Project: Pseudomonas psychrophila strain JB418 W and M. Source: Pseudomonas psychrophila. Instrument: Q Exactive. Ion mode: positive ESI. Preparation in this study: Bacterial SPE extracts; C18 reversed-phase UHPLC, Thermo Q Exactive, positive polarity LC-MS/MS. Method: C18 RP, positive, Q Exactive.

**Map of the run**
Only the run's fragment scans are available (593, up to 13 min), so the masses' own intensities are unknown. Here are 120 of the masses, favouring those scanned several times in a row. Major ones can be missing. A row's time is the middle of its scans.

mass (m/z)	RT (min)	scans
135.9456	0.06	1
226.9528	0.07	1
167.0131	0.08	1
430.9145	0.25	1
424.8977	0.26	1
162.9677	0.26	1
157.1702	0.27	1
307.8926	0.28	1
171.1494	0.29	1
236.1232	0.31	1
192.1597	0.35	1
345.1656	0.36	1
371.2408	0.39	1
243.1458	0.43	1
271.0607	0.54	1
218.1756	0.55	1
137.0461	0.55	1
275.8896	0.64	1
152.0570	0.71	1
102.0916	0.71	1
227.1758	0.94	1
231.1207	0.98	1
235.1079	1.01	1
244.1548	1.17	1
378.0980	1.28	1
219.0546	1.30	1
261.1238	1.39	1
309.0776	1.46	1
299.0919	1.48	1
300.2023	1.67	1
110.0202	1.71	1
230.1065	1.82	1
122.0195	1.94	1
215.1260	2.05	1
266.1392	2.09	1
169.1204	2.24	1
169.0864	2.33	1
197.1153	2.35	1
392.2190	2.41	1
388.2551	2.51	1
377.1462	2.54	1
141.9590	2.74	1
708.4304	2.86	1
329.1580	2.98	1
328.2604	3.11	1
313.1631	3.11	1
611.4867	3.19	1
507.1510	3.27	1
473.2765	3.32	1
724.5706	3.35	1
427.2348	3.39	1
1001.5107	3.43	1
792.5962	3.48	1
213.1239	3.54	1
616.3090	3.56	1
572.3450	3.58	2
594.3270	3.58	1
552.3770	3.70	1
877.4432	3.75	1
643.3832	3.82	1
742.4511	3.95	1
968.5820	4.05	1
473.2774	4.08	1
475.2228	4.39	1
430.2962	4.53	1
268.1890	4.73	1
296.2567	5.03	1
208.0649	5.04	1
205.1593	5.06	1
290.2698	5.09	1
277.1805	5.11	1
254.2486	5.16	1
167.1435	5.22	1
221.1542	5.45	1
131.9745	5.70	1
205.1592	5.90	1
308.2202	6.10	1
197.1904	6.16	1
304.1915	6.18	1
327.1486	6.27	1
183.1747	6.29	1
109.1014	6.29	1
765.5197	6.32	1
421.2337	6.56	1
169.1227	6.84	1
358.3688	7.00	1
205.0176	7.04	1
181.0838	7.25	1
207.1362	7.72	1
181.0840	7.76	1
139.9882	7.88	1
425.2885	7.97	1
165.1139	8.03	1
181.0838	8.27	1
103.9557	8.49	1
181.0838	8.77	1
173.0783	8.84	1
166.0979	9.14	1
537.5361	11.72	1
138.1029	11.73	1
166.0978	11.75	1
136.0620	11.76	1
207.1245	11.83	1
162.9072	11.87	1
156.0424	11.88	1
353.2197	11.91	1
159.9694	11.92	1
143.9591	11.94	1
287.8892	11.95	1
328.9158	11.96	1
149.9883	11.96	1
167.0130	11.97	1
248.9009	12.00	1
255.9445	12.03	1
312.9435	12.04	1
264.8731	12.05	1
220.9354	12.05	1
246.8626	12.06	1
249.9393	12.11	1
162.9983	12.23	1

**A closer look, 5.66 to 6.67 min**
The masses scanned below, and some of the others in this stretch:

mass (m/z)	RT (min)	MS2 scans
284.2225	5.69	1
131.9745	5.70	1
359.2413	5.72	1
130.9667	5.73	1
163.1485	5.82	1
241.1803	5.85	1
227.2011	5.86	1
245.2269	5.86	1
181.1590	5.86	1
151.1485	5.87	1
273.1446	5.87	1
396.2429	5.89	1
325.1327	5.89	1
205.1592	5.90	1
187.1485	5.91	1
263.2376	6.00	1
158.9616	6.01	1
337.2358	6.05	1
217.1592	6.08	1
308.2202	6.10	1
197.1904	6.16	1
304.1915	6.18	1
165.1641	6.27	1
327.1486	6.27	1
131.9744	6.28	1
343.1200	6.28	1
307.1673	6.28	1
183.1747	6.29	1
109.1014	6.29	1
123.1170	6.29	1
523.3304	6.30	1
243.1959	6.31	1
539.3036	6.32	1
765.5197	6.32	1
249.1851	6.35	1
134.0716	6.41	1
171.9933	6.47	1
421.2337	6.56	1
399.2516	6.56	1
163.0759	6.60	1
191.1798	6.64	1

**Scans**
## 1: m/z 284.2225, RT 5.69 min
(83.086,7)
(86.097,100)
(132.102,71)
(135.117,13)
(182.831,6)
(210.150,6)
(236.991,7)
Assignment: Ion C16H30NO3+, likely [M+H]+ of C16H29NO3; structure open. (p = 0.71). Class: Carboxylic acids and derivatives.
Peak formulas, by exact mass: 135.117 = C10H15+ (loss of C6H15NO3); 132.102 = C6H14NO2+ (loss of C10H16O); 86.097 = C5H12N+ (loss of C11H18O3); 83.086 = C6H11+

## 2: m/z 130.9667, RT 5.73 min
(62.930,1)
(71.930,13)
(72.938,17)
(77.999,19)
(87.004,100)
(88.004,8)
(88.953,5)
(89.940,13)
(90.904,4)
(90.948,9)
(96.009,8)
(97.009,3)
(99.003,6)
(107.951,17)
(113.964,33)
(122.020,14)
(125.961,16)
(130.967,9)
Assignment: Reads as iron adduct ion (FeC2H5NO2+). A better scan would help confirm this. (p = 0.95)

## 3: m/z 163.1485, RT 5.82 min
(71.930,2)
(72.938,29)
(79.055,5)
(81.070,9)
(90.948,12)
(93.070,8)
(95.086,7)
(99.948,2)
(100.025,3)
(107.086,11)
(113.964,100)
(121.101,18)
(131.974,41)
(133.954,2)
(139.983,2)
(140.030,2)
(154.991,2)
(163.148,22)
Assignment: Composition C12H19+; not identified further. A better scan would help confirm this. Some main peaks are unassigned, so the spectrum may be mixed.

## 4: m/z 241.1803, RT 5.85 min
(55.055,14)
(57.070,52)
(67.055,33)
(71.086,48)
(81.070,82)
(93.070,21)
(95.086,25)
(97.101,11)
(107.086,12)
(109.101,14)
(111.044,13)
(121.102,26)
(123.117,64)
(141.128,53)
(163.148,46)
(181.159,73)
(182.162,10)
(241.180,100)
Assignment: Ion C14H25O3+, likely [M+H]+ of C14H24O3; structure open. (p = 0.83).
Peak formulas, by exact mass: 241.180 = C14H25O3+ precursor; 181.159 = C12H21O+ (loss of C2H4O2); 163.148 = C12H19+ (loss of C2H6O3); 141.128 = C9H17O+ (loss of C5H8O2); 123.117 = C9H15+ (loss of C5H10O3); 121.102 = C9H13+ (loss of C5H12O3); 111.044 = C6H7O2+ (loss of C8H18O); 109.101 = C8H13+ (loss of C6H12O3); 107.086 = C8H11+ (loss of C6H14O3); 97.101 = C7H13+ (loss of C7H12O3); 95.086 = C7H11+ (loss of C7H14O3); 93.070 = C7H9+ (loss of C7H16O3); 81.070 = C6H9+ (loss of C8H16O3); 71.086 = C5H11+ (loss of C9H14O3); 67.055 = C5H7+ (loss of C9H18O3); 57.070 = C4H9+ (loss of C10H16O3); 55.055 = C4H7+ (loss of C10H18O3)
Candidates for C14H24O3 [M+H]+, with the chance of each: 0.20 CCCCCCCCC(=O)CC1CCC(=O)O1 (in silico); 0.80 other

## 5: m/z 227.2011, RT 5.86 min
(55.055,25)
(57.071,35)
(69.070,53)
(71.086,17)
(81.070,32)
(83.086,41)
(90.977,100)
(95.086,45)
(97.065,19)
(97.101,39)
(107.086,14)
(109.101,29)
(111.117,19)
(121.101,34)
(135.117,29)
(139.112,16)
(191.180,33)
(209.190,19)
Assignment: Ion C14H27O2+, likely [M+H]+ of C14H26O2; structure open. (p = 0.93). Class: Fatty Acyls.
Peak formulas, by exact mass: 209.190 = C14H25O+ (loss of H2O); 191.180 = C14H23+ (loss of 2 H2O); 139.112 = C9H15O+ (loss of C5H12O); 121.101 = C9H13+; 111.117 = C8H15+ (loss of C6H12O2); 109.101 = C8H13+ (loss of C6H14O2); 107.086 = C8H11+; 97.101 = C7H13+ (loss of C7H14O2); 97.065 = C6H9O+ (loss of C8H18O); 95.086 = C7H11+ (loss of C7H16O2); 83.086 = C6H11+ (loss of C8H16O2); 81.070 = C6H9+ (loss of C8H18O2); 71.086 = C5H11+ (loss of C9H16O2); 69.070 = C5H9+ (loss of C9H18O2); 57.071 = C4H9+ (loss of C10H18O2); 55.055 = C4H7+ (loss of C10H20O2)

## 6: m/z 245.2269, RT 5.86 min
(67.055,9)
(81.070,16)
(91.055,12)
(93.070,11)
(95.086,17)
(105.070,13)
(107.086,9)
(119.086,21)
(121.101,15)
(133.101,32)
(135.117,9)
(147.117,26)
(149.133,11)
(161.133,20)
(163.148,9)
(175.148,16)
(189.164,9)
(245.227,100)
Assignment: Composition C18H29+; not identified further. (p = 1.00).
Peak formulas, by exact mass: 245.227 = C18H29+ precursor; 189.164 = C14H21+ (loss of C4H8); 175.148 = C13H19+ (loss of C5H10); 163.148 = C12H19+ (loss of C6H10); 161.133 = C12H17+ (loss of C6H12); 149.133 = C11H17+ (loss of C7H12); 147.117 = C11H15+ (loss of C7H14); 135.117 = C10H15+ (loss of C8H14); 133.101 = C10H13+ (loss of C8H16); 121.101 = C9H13+ (loss of C9H16); 119.086 = C9H11+ (loss of C9H18); 107.086 = C8H11+ (loss of C10H18); 105.070 = C8H9+ (loss of C10H20); 95.086 = C7H11+ (loss of C11H18); 93.070 = C7H9+ (loss of C11H20); 91.055 = C7H7+ (loss of C11H22); 81.070 = C6H9+ (loss of C12H20); 67.055 = C5H7+ (loss of C13H22)

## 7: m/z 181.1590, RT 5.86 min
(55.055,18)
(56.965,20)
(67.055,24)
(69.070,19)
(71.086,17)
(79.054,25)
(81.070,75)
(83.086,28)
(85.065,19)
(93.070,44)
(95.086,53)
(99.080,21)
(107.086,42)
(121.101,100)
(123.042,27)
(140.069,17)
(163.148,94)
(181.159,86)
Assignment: Composition C12H21O+; not identified further. (p = 1.00).
Peak formulas, by exact mass: 181.159 = C12H21O+ precursor; 163.148 = C12H19+ (loss of H2O); 121.101 = C9H13+ (loss of C3H8O); 107.086 = C8H11+ (loss of C4H10O); 99.080 = C6H11O+ (loss of C6H10); 95.086 = C7H11+ (loss of C5H10O); 93.070 = C7H9+ (loss of C5H12O); 85.065 = C5H9O+ (loss of C7H12); 83.086 = C6H11+ (loss of C6H10O); 81.070 = C6H9+ (loss of C6H12O); 79.054 = C6H7+ (loss of C6H14O); 71.086 = C5H11+ (loss of C7H10O); 69.070 = C5H9+ (loss of C7H12O); 67.055 = C5H7+ (loss of C7H14O); 55.055 = C4H7+ (loss of C8H14O)

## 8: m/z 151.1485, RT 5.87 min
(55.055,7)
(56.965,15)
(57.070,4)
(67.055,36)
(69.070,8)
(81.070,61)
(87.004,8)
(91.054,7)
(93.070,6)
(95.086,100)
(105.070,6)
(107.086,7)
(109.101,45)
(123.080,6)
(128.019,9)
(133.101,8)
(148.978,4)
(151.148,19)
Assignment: Composition C11H19+; not identified further. (p = 1.00).
Peak formulas, by exact mass: 151.148 = C11H19+ precursor; 109.101 = C8H13+ (loss of C3H6); 107.086 = C8H11+ (loss of C3H8); 95.086 = C7H11+ (loss of C4H8); 93.070 = C7H9+ (loss of C4H10); 81.070 = C6H9+ (loss of C5H10); 69.070 = C5H9+ (loss of C6H10); 67.055 = C5H7+ (loss of C6H12); 57.070 = C4H9+ (loss of C7H10); 55.055 = C4H7+ (loss of C7H12)

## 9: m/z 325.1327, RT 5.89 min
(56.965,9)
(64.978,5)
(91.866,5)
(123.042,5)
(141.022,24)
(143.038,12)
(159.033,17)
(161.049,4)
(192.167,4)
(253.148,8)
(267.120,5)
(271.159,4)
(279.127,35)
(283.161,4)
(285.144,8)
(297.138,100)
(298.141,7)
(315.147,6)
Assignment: Reads as calcium adduct ion (CaC15H25O5+). (p = 0.80)

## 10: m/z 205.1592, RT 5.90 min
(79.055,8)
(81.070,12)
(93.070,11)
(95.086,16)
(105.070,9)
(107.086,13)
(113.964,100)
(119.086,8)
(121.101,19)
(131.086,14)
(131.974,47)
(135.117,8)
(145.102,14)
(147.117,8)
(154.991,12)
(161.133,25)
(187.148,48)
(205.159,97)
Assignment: Elutes with scan 4, and together they fit one molecule, C14H24O3, as [M+H]+ there and [M+H-2H2O]+ here. So this ion is probably C14H21O+.
Peak formulas, by exact mass: 205.159 = C14H21O+ precursor; 187.148 = C14H19+ (loss of H2O); 161.133 = C12H17+ (loss of C2H4O); 147.117 = C11H15+ (loss of C3H6O); 145.102 = C11H13+ (loss of C3H8O); 135.117 = C10H15+ (loss of C4H6O); 131.086 = C10H11+ (loss of C4H10O); 121.101 = C9H13+ (loss of C5H8O); 119.086 = C9H11+ (loss of C5H10O); 107.086 = C8H11+ (loss of C6H10O); 105.070 = C8H9+ (loss of C6H12O); 95.086 = C7H11+ (loss of C7H10O); 93.070 = C7H9+ (loss of C7H12O); 81.070 = C6H9+ (loss of C8H12O); 79.055 = C6H7+ (loss of C8H14O)

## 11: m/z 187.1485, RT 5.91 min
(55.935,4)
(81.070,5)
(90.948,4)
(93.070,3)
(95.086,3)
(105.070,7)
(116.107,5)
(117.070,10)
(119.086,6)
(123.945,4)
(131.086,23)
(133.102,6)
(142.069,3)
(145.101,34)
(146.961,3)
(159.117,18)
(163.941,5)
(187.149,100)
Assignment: Composition C14H19+; not identified further. (p = 1.00).
Peak formulas, by exact mass: 187.149 = C14H19+ precursor; 159.117 = C12H15+ (loss of C2H4); 145.101 = C11H13+ (loss of C3H6); 133.102 = C10H13+ (loss of C4H6); 131.086 = C10H11+ (loss of C4H8); 119.086 = C9H11+ (loss of C5H8); 117.070 = C9H9+ (loss of C5H10); 105.070 = C8H9+ (loss of C6H10); 95.086 = C7H11+ (loss of C7H8); 93.070 = C7H9+ (loss of C7H10); 81.070 = C6H9+ (loss of C8H10)

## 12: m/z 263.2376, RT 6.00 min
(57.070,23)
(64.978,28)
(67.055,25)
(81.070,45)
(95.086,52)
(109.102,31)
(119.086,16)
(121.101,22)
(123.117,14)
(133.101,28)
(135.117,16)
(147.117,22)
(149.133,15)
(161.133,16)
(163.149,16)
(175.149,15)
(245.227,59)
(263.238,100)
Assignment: Composition C18H31O+; not identified further. (p = 1.00). Class: Fatty Acyls.
Peak formulas, by exact mass: 263.238 = C18H31O+ precursor; 245.227 = C18H29+ (loss of H2O); 175.149 = C13H19+ (loss of C5H12O); 163.149 = C12H19+ (loss of C6H12O); 161.133 = C12H17+ (loss of C6H14O); 149.133 = C11H17+ (loss of C7H14O); 147.117 = C11H15+ (loss of C7H16O); 135.117 = C10H15+ (loss of C8H16O); 133.101 = C10H13+ (loss of C8H18O); 123.117 = C9H15+ (loss of C9H16O); 121.101 = C9H13+ (loss of C9H18O); 119.086 = C9H11+ (loss of C9H20O); 109.102 = C8H13+ (loss of C10H18O); 95.086 = C7H11+ (loss of C11H20O); 81.070 = C6H9+ (loss of C12H22O); 67.055 = C5H7+ (loss of C13H24O); 57.070 = C4H9+

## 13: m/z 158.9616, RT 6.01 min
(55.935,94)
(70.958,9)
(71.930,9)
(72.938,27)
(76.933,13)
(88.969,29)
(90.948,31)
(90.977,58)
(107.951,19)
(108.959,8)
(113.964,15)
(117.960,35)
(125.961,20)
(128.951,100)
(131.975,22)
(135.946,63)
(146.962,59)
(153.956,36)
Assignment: Likely salt cluster ion. (p = 0.80)

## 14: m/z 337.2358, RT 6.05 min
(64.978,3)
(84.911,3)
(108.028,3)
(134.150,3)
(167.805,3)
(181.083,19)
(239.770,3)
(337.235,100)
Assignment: Tentative composition C18H34NaO4+. (p = 0.62).
Peak formulas, by exact mass: 337.235 = C18H34NaO4+ precursor; 181.083 = C8H14NaO3+ (loss of C10H20O)
Candidates for C18H34O4 [M+Na]+, with the chance of each: 0.15 Dibutyl sebacate, CCCCOC(=O)CCCCCCCCC(=O)OCCCC; 0.85 other

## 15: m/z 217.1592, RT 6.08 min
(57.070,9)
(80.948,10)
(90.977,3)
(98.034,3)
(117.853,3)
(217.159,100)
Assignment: Composition C15H21O+; not identified further. A better scan would help confirm this.

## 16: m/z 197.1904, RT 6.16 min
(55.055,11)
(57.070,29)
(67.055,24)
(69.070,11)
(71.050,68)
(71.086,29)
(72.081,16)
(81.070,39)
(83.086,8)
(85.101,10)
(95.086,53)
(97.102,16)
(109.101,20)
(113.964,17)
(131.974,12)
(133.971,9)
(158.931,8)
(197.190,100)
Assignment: Composition C13H25O+; not identified further. (p = 1.00).
Peak formulas, by exact mass: 197.190 = C13H25O+ precursor; 109.101 = C8H13+ (loss of C5H12O); 97.102 = C7H13+ (loss of C6H12O); 95.086 = C7H11+ (loss of C6H14O); 85.101 = C6H13+ (loss of C7H12O); 83.086 = C6H11+ (loss of C7H14O); 81.070 = C6H9+ (loss of C7H16O); 71.086 = C5H11+ (loss of C8H14O); 71.050 = C4H7O+ (loss of C9H18); 69.070 = C5H9+ (loss of C8H16O); 67.055 = C5H7+ (loss of C8H18O); 57.070 = C4H9+ (loss of C9H16O); 55.055 = C4H7+ (loss of C9H18O)

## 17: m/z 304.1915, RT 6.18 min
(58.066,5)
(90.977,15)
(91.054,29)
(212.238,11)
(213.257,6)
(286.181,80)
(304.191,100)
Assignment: Composition C18H26NO3+; not identified further. (p = 0.99).
Peak formulas, by exact mass: 304.191 = C18H26NO3+ precursor; 286.181 = C18H24NO2+ (loss of H2O); 91.054 = C7H7+; 58.066 = C3H8N+

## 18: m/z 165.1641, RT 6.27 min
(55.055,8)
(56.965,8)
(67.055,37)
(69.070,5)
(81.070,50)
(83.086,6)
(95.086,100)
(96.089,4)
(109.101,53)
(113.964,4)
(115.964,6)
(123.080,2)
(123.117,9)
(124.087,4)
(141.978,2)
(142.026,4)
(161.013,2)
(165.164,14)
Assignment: Composition C12H21+; not identified further. (p = 1.00).
Peak formulas, by exact mass: 165.164 = C12H21+ precursor; 123.117 = C9H15+ (loss of C3H6); 109.101 = C8H13+ (loss of C4H8); 95.086 = C7H11+ (loss of C5H10); 83.086 = C6H11+ (loss of C6H10); 81.070 = C6H9+ (loss of C6H12); 69.070 = C5H9+ (loss of C7H12); 67.055 = C5H7+ (loss of C7H14); 55.055 = C4H7+ (loss of C8H14)
Candidates for C12H22O [M+H-H2O]+, with the chance of each: 0.06 Geosmin, CC1CCCC2(C)CCCCC12O; 0.06 dodeca-3,5-dien-2-ol, CCCCCCC=CC=CC(C)O; 0.03 CCC=CC=CC(O)CCCCC (in silico); 0.85 other

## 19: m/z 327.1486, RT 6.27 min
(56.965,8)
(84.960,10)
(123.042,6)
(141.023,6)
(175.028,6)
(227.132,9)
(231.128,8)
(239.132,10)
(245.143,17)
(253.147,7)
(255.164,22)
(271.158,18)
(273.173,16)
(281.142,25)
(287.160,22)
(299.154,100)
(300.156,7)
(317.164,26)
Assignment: Reads as calcium adduct ion (CaC15H27O5+). (p = 0.54)

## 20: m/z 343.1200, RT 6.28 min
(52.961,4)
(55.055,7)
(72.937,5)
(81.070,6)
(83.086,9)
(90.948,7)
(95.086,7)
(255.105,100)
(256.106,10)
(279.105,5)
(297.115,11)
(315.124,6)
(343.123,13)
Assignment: Neutral losses: CH2O2 to 297.115. Candidate ion formulas, none certain: C20H15N4O2+ 0.80. Top candidate: [M+H]+ of C20H14N4O2. If C20H15N4O2+: fragments: 315.124 C19H15N4O+, 297.115 C19H13N4+, 55.055 C4H7+.

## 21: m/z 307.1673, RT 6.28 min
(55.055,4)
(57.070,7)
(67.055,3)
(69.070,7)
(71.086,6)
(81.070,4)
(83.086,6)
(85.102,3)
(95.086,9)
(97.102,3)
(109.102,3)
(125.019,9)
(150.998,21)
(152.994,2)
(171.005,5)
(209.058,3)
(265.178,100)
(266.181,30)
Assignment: Fragments with one fitting formula: 95.086 C7H11+, 83.086 C6H11+, 71.086 C5H11+, 69.070 C5H9+, 57.070 C4H9+.

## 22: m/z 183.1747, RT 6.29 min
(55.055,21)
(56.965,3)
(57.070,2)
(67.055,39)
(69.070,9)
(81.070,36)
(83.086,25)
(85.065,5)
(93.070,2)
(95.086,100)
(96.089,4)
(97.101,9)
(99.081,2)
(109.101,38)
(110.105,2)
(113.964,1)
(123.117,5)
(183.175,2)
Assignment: Composition C12H23O+; not identified further. (p = 1.00).
Peak formulas, by exact mass: 183.175 = C12H23O+ precursor; 123.117 = C9H15+ (loss of C3H8O); 109.101 = C8H13+ (loss of C4H10O); 97.101 = C7H13+ (loss of C5H10O); 95.086 = C7H11+ (loss of C5H12O); 85.065 = C5H9O+ (loss of C7H14); 83.086 = C6H11+ (loss of C6H12O); 81.070 = C6H9+ (loss of C6H14O); 69.070 = C5H9+ (loss of C7H14O); 67.055 = C5H7+ (loss of C7H16O); 55.055 = C4H7+ (loss of C8H16O)

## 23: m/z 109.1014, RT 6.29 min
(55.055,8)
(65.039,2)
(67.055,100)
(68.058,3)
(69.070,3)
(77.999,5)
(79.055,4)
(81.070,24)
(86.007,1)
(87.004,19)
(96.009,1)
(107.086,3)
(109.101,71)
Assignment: Composition C8H13+; not identified further. (p = 1.00).
Peak formulas, by exact mass: 109.101 = C8H13+ precursor; 81.070 = C6H9+ (loss of C2H4); 67.055 = C5H7+ (loss of C3H6); 55.055 = C4H7+ (loss of C4H6)

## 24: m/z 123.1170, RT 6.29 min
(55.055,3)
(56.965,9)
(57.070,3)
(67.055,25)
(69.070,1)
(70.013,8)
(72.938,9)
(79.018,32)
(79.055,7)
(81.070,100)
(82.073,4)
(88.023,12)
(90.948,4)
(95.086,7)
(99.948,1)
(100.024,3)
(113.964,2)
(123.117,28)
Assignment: Composition C9H15+; not identified further. (p = 0.98).
Peak formulas, by exact mass: 123.117 = C9H15+ precursor; 95.086 = C7H11+ (loss of C2H4); 81.070 = C6H9+ (loss of C3H6); 79.055 = C6H7+ (loss of C3H8); 67.055 = C5H7+ (loss of C4H8)

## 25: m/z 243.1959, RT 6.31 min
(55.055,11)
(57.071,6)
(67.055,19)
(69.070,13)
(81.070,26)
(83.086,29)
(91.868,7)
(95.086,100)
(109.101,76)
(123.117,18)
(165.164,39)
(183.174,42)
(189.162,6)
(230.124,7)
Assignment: Composition C14H27O3+; not identified further. (p = 1.00).
Peak formulas, by exact mass: 183.174 = C12H23O+ (loss of C2H4O2); 165.164 = C12H21+ (loss of C2H6O3); 123.117 = C9H15+ (loss of C5H12O3); 109.101 = C8H13+ (loss of C6H14O3); 95.086 = C7H11+ (loss of C7H16O3); 83.086 = C6H11+ (loss of C8H16O3); 81.070 = C6H9+ (loss of C8H18O3); 69.070 = C5H9+ (loss of C9H18O3); 67.055 = C5H7+ (loss of C9H20O3); 57.071 = C4H9+ (loss of C10H18O3); 55.055 = C4H7+ (loss of C10H20O3)
Candidates for C14H26O3 [M+H]+, with the chance of each: 0.15 [(Z)-12-hydroxydodec-9-enyl] acetate, CC(=O)OCCCCCCCCC=CCCO; 0.85 other

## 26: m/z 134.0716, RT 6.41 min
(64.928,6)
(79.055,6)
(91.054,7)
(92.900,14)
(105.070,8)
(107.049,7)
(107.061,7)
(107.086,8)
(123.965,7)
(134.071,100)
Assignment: Tentative composition C7H8N3+. The call may need more than this one scan.

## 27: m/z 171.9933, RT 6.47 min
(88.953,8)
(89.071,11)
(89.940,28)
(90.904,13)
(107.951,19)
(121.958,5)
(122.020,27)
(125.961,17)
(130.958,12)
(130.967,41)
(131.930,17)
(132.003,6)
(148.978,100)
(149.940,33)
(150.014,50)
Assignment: Likely inorganic or metal-containing ion. (p = 0.80)

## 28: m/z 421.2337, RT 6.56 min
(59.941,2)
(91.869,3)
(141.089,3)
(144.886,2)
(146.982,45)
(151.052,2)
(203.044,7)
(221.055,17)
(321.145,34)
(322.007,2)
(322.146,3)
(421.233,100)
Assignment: Ion C18H39NaO7P+, likely [M+Na]+ of C18H39O7P; structure open. (p = 0.99). Class: Organic phosphoric acids and derivatives.
Peak formulas, by exact mass: 421.233 = C18H39NaO7P+ precursor; 321.145 = C12H27NaO6P+ (loss of C6H12O); 221.055 = C6H15NaO5P+; 203.044 = C6H13NaO4P+; 146.982 = C2H5NaO4P+; 141.089 = C6H14NaO2+
Candidates for C18H39O7P [M+Na]+, with the chance of each: 0.17 Tri(butoxyethyl)phosphate, CCCCOCCOP(=O)(OCCOCCCC)OCCOCCCC; 0.83 other

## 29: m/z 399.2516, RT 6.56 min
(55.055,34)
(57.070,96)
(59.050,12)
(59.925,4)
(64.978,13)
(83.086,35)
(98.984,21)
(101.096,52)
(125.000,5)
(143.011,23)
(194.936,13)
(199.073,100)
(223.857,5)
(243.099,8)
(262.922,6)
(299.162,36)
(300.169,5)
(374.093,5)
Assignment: Appears at about the same time as scan 28, and together they fit one molecule, C18H39O7P, as [M+Na]+ there and [M+H]+ here. Tri(butoxyethyl)phosphate, CCCCOCCOP(=O)(OCCOCCCC)OCCOCCCC; C18H39O7P, [M+H]+. No standard was run. (p = 0.96).
Peak formulas, by exact mass: 299.162 = C12H28O6P+ (loss of C6H12O); 199.073 = C6H16O5P+; 143.011 = C2H8O5P+; 125.000 = C2H6O4P+; 101.096 = C6H13O+; 98.984 = H4O4P+; 83.086 = C6H11+; 59.050 = C3H7O+; 57.070 = C4H9+; 55.055 = C4H7+
Candidates for C18H39O7P [M+H]+, with the chance of each: 0.96 Tri(butoxyethyl)phosphate, CCCCOCCOP(=O)(OCCOCCCC)OCCOCCCC; 0.04 other

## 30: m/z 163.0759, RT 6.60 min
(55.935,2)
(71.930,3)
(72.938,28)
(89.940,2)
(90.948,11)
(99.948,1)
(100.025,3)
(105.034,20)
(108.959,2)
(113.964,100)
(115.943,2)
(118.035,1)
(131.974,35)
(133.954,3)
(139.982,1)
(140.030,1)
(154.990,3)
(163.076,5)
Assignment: Composition C10H11O2+; not identified further. Some main peaks are unassigned, so the spectrum may be mixed.

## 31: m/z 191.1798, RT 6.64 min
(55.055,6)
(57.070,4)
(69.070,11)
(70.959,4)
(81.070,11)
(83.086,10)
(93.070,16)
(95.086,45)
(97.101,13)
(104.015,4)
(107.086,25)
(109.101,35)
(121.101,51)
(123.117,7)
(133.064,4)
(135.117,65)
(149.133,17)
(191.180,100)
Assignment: Composition C14H23+; not identified further. (p = 1.00).
Peak formulas, by exact mass: 191.180 = C14H23+ precursor; 149.133 = C11H17+ (loss of C3H6); 135.117 = C10H15+ (loss of C4H8); 123.117 = C9H15+ (loss of C5H8); 121.101 = C9H13+ (loss of C5H10); 109.101 = C8H13+ (loss of C6H10); 107.086 = C8H11+ (loss of C6H12); 97.101 = C7H13+ (loss of C7H10); 95.086 = C7H11+ (loss of C7H12); 93.070 = C7H9+ (loss of C7H14); 83.086 = C6H11+ (loss of C8H12); 81.070 = C6H9+ (loss of C8H14); 69.070 = C5H9+ (loss of C9H14); 57.070 = C4H9+ (loss of C10H14); 55.055 = C4H7+ (loss of C10H16)

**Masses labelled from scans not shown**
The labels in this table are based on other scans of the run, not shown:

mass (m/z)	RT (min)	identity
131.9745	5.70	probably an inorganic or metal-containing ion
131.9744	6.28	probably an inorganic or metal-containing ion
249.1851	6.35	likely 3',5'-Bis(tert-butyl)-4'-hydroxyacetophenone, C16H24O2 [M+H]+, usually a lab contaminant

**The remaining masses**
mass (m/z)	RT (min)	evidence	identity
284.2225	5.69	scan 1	probably C16H29NO3 [M+H]+
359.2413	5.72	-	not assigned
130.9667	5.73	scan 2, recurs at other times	probably an iron adduct ion (perhaps background, or a peak's tail)
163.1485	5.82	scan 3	probably C12H19+ (the spectrum may be mixed)
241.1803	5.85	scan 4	probably C14H24O3 [M+H]+
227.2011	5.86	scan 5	probably C14H26O2 [M+H]+
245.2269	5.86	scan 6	C18H29+
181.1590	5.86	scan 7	C12H21O+
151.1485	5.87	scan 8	C11H19+
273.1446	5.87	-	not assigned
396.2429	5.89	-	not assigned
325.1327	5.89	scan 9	probably a calcium adduct ion
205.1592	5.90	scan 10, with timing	probably [M+H-2H2O]+ of the molecule that gives 241.1803 (C14H24O3)
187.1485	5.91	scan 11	C14H19+
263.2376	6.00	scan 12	C18H31O+
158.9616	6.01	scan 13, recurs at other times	probably a salt cluster ion (perhaps background, or a peak's tail)
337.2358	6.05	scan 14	tentatively C18H34NaO4+
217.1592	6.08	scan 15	probably C15H21O+
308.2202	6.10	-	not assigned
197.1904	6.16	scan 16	C13H25O+
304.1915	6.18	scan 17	C18H26NO3+
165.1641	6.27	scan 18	C12H21+
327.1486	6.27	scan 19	probably a calcium adduct ion
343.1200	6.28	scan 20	not assigned
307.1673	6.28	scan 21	not assigned
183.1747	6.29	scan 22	C12H23O+
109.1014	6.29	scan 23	C8H13+
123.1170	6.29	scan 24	C9H15+
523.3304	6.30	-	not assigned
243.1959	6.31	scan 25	C14H27O3+
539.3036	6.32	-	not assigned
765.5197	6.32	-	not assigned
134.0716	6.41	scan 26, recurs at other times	tentatively C7H8N3+ (perhaps background, or a peak's tail)
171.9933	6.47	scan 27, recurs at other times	probably an inorganic or metal-containing ion (perhaps background, or a peak's tail)
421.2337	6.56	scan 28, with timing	probably [M+Na]+ of the molecule that gives 399.2516 (Tri(butoxyethyl)phosphate), usually a lab contaminant
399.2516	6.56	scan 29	Tri(butoxyethyl)phosphate, C18H39O7P [M+H]+, usually a lab contaminant
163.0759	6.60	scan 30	probably C10H11O2+ (the spectrum may be mixed)
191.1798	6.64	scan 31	C14H23+

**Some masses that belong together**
- At 5.85 min, 2 masses probably come from one molecule, C14H24O3: 241.1803 [M+H]+ and 205.1592 [M+H-2H2O]+.
- At 6.56 min, 2 masses probably come from one molecule, Tri(butoxyethyl)phosphate (C18H39O7P), usually a lab contaminant: 399.2516 [M+H]+ and 421.2337 [M+Na]+.